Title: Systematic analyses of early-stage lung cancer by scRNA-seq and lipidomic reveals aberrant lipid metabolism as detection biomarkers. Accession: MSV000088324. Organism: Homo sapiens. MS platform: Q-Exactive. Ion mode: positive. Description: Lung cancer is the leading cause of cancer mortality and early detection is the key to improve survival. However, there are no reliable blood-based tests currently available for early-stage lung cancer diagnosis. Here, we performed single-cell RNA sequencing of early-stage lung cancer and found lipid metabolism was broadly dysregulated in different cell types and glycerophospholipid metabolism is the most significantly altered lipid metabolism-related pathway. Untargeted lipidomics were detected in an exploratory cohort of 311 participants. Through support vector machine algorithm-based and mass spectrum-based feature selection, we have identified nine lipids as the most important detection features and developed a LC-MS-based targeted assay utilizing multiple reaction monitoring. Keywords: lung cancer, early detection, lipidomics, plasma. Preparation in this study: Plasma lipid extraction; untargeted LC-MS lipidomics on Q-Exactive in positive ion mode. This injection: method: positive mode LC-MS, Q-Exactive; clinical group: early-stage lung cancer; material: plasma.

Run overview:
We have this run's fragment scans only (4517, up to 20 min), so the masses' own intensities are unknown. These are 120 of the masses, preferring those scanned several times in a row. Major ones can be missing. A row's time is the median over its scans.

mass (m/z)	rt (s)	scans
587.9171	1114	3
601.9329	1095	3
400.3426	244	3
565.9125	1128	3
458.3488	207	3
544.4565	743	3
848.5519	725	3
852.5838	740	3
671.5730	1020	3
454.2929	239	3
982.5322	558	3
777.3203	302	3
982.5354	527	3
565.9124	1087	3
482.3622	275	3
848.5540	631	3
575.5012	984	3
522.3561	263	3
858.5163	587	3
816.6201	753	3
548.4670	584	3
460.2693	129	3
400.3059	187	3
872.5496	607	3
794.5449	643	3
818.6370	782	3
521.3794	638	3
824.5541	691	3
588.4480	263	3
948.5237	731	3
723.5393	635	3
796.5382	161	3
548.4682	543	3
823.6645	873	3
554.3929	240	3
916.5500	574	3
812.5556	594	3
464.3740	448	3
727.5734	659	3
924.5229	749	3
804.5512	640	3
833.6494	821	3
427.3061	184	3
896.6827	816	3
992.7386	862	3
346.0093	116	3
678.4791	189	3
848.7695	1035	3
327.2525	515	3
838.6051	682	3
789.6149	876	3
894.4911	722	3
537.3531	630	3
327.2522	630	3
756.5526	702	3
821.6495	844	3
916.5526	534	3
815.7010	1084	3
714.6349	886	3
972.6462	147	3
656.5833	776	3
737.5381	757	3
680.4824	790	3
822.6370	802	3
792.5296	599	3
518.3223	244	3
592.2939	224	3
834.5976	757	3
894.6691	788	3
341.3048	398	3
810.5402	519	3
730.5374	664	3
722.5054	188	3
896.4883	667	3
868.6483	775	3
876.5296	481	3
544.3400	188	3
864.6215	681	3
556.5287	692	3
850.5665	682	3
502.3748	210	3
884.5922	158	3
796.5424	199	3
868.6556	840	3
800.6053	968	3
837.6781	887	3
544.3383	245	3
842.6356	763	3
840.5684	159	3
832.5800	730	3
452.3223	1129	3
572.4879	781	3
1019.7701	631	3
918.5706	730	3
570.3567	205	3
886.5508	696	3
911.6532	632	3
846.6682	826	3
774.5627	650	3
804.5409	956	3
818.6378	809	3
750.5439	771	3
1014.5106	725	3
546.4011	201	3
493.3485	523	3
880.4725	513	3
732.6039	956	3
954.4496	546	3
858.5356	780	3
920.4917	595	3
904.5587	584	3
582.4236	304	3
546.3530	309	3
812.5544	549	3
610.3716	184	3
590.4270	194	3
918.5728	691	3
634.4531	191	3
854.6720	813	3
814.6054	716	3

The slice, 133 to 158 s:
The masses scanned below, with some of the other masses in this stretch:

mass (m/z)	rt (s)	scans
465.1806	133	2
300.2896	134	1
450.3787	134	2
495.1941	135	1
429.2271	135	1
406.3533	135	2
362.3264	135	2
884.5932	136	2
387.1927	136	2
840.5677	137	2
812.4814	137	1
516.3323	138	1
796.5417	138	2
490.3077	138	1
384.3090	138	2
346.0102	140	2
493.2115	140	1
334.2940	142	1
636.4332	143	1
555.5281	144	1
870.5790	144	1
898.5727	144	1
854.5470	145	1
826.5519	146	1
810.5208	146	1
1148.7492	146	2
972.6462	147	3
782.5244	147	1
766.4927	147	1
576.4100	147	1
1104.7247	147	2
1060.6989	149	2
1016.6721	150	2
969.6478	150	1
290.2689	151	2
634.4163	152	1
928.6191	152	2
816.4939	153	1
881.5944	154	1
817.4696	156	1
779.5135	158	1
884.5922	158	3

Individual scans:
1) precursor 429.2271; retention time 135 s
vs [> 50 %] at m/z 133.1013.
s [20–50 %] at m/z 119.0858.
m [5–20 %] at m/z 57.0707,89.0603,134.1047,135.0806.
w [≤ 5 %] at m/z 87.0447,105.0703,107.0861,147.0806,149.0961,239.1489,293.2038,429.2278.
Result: Level 3: related to the [M+H-H2O]+ ion of Gelomulide O, CC(=O)OC1CC(OC(C)=O)C2(C)C(CCC34OC3C3=C(C)C(=O)OC3CC42)C1(C)C, with +CH2 (+14.0157 Da). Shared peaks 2, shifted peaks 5. That gives C25H33O6+. Treat the relationship as a lead only.

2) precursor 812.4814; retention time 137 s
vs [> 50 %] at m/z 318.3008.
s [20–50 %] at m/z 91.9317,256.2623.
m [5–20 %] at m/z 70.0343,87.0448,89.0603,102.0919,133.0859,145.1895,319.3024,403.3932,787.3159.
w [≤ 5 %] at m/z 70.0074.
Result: By mass alone: 89.0603 C4H9O2+, 87.0448 C4H7O2+. Commonly read as 89.0603 (polyethylene glycol unit), though other structures fit. No formula scored well. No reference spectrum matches.

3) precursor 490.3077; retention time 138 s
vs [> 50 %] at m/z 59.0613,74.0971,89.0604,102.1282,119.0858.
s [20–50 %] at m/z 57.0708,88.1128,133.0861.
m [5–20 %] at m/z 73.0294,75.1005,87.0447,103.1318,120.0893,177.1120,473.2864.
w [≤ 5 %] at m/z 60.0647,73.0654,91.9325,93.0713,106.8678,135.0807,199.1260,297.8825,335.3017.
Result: By mass alone: 102.1282 C6H16N+, 89.0604 C4H9O2+, 88.1128 C5H14N+, 74.0971 C4H12N+, 59.0613 C2H7N2+. Commonly read as 89.0604 (polyethylene glycol unit), though other structures fit. No formula scored well. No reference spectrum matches.

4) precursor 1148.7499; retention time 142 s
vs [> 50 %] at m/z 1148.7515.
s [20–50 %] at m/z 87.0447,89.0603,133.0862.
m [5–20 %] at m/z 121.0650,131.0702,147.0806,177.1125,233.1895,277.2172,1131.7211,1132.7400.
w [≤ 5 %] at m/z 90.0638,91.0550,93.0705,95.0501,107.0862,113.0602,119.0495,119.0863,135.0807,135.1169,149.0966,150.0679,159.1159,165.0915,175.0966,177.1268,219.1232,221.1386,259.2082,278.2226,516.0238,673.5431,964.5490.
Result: Precursor loses NH3 to 1131.7211. By mass alone: 91.0550 C7H7+, 89.0603 C4H9O2+, 87.0447 C4H7O2+. Commonly read as 89.0603 (polyethylene glycol unit), though other structures fit. No formula scored well. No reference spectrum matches.

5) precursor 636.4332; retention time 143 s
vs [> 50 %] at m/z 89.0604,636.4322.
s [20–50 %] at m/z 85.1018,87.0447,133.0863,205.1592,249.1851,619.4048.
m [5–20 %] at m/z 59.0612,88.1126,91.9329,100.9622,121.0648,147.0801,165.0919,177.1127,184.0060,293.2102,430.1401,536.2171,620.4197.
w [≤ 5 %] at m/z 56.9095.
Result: Ion formula C32H62NO11+; adduct and structure open. Confidence 0.99.

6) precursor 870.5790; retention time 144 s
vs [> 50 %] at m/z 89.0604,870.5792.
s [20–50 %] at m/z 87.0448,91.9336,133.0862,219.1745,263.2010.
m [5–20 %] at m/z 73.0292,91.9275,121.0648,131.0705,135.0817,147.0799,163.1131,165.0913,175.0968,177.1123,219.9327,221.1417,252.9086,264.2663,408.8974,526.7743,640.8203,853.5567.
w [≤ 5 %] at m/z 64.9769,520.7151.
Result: Precursor loses NH3 to 853.5567. By mass alone: 89.0604 C4H9O2+, 87.0448 C4H7O2+, 73.0292 C3H5O2+. Commonly read as 89.0604 (polyethylene glycol unit), though other structures fit. No formula scored well. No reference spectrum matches.

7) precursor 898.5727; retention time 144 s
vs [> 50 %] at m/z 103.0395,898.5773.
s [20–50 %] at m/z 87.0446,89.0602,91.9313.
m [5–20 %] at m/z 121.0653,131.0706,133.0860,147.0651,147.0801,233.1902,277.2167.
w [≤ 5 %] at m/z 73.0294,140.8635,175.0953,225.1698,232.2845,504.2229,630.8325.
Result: By mass alone: 103.0395 C4H7O3+, 89.0602 C4H9O2+, 87.0446 C4H7O2+. Commonly read as 89.0602 (polyethylene glycol unit), though other structures fit. No formula scored well. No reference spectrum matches.

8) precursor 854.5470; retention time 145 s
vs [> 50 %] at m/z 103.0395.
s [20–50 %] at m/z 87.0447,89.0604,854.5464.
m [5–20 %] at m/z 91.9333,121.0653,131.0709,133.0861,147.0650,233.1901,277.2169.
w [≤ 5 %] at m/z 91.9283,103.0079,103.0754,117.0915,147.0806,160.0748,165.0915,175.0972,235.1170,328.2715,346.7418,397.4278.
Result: By mass alone: 103.0395 C4H7O3+, 89.0604 C4H9O2+, 87.0447 C4H7O2+. Commonly read as 89.0604 (polyethylene glycol unit), though other structures fit. No formula scored well. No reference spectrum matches.

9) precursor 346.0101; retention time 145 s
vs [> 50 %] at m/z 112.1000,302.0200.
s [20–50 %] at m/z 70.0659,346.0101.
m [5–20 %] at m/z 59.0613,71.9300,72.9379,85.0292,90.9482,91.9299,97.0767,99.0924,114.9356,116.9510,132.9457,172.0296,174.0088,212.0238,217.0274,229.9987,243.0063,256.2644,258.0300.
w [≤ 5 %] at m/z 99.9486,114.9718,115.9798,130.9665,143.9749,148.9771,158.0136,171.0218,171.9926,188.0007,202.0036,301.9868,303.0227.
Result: Probably not a sample metabolite as such: iron adduct ion, FeC10H14N2O8+. Confidence 0.56.

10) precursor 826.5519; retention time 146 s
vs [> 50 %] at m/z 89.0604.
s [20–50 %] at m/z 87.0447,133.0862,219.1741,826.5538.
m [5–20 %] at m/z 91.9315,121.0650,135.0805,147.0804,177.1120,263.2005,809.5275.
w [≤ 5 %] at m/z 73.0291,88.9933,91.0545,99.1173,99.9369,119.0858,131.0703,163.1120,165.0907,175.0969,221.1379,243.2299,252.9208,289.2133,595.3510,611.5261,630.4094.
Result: Ion C41H80NO15+, likely [M+NH4]+ of C41H76O15; structure open. Confidence 0.90.

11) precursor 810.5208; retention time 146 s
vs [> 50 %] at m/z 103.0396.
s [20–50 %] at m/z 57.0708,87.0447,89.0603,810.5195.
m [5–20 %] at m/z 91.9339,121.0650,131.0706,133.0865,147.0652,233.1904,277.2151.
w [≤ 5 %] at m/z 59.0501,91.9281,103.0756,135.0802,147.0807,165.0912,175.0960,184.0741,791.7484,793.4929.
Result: Ion C40H76NO15+, likely [M+NH4]+ of C40H72O15; structure open. Confidence 0.98.
Possible structures for C40H72O15 [M+NH4]+ (probability):
CCCCCCCCc1ccc(OCCOCCOCCOCCOCCOCCOCCOCCOCCOCCOCCOCCOCC(=O)O)cc1, p=18%
CC(C)(C)CC(C)(C)c1ccc(OCCOCCOCCOCCOCCOCCOCCOCCOCCOCCOCCOCCOCC(=O)O)cc1 (in silico), p=16%
other, p=66%

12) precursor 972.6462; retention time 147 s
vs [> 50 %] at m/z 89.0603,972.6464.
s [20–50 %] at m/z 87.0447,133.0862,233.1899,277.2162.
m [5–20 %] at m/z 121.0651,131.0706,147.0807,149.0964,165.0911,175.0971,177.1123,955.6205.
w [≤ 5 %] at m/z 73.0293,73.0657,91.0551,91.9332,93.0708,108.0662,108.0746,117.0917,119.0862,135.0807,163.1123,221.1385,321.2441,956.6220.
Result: Precursor loses NH3 to 955.6205. Ion C48H94NO18+, likely [M+NH4]+ of C48H90O18; structure open. Confidence 0.70.
Possible structures for C48H90O18 [M+NH4]+ (probability):
CC(C)(C)CC(C)(C)c1ccc(OCCOCCOCCOCCOCCOCCOCCOCCOCCOCCOCCOCCOCCOCCOCCOCCOCCO)cc1, p=41%
CCCCCCCCc1ccc(OCCOCCOCCOCCOCCOCCOCCOCCOCCOCCOCCOCCOCCOCCOCCOCCOCCO)cc1, p=9%
other, p=50%

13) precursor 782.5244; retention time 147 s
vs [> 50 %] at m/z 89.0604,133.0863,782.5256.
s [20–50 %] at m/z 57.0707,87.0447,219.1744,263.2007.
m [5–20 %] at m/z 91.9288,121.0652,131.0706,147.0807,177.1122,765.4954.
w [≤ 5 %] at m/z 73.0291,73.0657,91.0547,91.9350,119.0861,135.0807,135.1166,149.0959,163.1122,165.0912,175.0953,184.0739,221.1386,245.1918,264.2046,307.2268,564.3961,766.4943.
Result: Ion C39H76NO14+, likely [M+NH4]+ of C39H72O14; structure open. Confidence 0.80.

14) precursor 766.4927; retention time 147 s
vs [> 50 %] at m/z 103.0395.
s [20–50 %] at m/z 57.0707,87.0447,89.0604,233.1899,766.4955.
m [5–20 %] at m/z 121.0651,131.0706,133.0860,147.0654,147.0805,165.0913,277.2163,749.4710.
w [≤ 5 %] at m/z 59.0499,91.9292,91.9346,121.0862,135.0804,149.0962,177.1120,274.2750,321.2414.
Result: Ion C38H72NO14+, likely [M+NH4]+ of C38H68O14; structure open. Confidence 0.98.
Possible structures for C38H68O14 [M+NH4]+ (probability):
CCCCCCCCc1ccc(OCCOCCOCCOCCOCCOCCOCCOCCOCCOCCOCCOCC(=O)O)cc1, p=16%
CC(C)(C)CC(C)(C)c1ccc(OCCOCCOCCOCCOCCOCCOCCOCCOCCOCCOCCOCC(=O)O)cc1 (in silico), p=16%
other, p=68%

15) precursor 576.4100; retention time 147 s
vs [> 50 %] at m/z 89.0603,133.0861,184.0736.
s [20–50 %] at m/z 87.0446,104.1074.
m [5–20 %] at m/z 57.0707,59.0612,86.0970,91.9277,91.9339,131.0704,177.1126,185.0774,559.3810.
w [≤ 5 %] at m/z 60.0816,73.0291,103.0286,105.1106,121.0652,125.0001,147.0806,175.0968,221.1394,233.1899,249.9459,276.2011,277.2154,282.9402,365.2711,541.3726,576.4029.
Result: By mass alone: 104.1074 C5H14NO+, 89.0603 C4H9O2+, 87.0446 C4H7O2+, 86.0970 C5H12N+, 57.0707 C4H9+. Commonly read as 104.1074 (choline), 89.0603 (polyethylene glycol unit), though other structures fit. No formula scored well. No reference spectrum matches.

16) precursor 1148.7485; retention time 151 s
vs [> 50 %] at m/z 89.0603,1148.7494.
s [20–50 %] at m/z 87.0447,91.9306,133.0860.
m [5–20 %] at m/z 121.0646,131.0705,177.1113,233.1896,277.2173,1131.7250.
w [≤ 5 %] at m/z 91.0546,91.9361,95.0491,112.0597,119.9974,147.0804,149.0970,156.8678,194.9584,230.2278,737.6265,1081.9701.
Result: Precursor loses NH3 to 1131.7250. By mass alone: 89.0603 C4H9O2+, 87.0447 C4H7O2+. Commonly read as 89.0603 (polyethylene glycol unit), though other structures fit. No formula scored well. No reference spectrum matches.

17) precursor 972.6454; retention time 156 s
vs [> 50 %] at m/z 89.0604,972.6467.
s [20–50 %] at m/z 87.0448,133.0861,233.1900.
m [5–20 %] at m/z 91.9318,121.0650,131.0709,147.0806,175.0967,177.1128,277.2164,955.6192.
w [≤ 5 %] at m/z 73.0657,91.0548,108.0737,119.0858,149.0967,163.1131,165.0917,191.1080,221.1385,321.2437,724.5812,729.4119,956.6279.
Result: Precursor loses NH3 to 955.6192. Best ion formula, uncertain: C48H94NO18+. Confidence 0.71.
Possible structures for C48H90O18 [M+NH4]+ (probability):
CC(C)(C)CC(C)(C)c1ccc(OCCOCCOCCOCCOCCOCCOCCOCCOCCOCCOCCOCCOCCOCCOCCOCCOCCO)cc1, p=41%
CCCCCCCCc1ccc(OCCOCCOCCOCCOCCOCCOCCOCCOCCOCCOCCOCCOCCOCCOCCOCCOCCO)cc1, p=9%
other, p=50%

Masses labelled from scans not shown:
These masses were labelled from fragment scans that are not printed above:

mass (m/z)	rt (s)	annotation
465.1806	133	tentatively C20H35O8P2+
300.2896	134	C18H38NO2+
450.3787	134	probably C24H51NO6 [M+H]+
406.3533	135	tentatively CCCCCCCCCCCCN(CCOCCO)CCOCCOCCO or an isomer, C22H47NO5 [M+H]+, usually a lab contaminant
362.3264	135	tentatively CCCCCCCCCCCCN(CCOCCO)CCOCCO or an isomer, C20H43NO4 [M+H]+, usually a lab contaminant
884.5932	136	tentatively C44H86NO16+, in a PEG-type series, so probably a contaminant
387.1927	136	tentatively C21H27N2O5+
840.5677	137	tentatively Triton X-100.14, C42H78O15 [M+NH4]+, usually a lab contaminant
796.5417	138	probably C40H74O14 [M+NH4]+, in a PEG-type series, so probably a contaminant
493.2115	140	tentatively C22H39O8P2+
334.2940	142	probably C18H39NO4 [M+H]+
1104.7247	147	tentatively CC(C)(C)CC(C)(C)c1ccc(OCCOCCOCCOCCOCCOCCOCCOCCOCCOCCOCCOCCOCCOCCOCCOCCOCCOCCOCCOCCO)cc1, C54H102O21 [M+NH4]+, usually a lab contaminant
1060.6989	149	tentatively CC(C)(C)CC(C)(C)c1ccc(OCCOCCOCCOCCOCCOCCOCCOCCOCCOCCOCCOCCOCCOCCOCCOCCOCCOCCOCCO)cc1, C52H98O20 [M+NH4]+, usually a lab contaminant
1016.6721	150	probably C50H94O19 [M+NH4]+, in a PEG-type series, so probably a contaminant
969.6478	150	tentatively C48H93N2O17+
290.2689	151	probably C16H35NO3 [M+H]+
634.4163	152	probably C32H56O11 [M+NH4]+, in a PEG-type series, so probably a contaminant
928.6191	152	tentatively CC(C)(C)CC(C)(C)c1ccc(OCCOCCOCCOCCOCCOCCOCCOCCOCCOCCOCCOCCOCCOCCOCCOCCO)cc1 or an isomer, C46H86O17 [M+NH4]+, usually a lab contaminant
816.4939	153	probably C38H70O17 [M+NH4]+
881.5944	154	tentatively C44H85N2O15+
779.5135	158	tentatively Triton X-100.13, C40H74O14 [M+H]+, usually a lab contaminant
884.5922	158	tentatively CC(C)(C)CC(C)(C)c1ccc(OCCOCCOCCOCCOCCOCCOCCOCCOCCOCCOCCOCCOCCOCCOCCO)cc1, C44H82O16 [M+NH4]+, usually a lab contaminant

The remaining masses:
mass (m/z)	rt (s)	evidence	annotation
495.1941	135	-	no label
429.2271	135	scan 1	C25H33O6+
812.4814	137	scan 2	no label
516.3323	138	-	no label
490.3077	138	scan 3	no label
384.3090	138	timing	probably [M+Na]+ of the molecule that gives 362.3264 (tentatively CCCCCCCCCCCCN(CCOCCO)CCOCCO or an isomer), usually a lab contaminant
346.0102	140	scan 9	probably an iron adduct ion
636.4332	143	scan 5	C32H62NO11+
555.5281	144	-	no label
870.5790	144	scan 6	no label
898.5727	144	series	likely a PEG-type polymer or detergent, in a series 44.026 Da apart in neutral mass
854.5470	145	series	likely a PEG-type polymer or detergent, in a series 44.026 Da apart in neutral mass
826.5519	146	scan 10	probably C41H76O15 [M+NH4]+
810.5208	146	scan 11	probably C40H72O15 [M+NH4]+, in a PEG-type series, so probably a contaminant
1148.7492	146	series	likely a PEG-type polymer or detergent, in a series 44.026 Da apart in neutral mass
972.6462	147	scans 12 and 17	probably C48H90O18 [M+NH4]+, in a PEG-type series, so probably a contaminant
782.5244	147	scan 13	probably C39H72O14 [M+NH4]+
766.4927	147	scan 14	probably C38H68O14 [M+NH4]+, in a PEG-type series, so probably a contaminant
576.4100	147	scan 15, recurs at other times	no label (perhaps background, or a peak's tail)
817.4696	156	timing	probably [M+K]+ of the molecule that gives 779.5135 (tentatively Triton X-100.13), usually a lab contaminant

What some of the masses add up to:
- At 135 s, 2 masses probably come from one molecule, tentatively CCCCCCCCCCCCN(CCOCCO)CCOCCO or an isomer (C20H43NO4), usually a lab contaminant: 362.3264 [M+H]+ and 384.3090 [M+Na]+.
- At 158 s, 2 masses probably come from one molecule, tentatively Triton X-100.13 (C40H74O14), usually a lab contaminant: 779.5135 [M+H]+ and 817.4696 [M+K]+.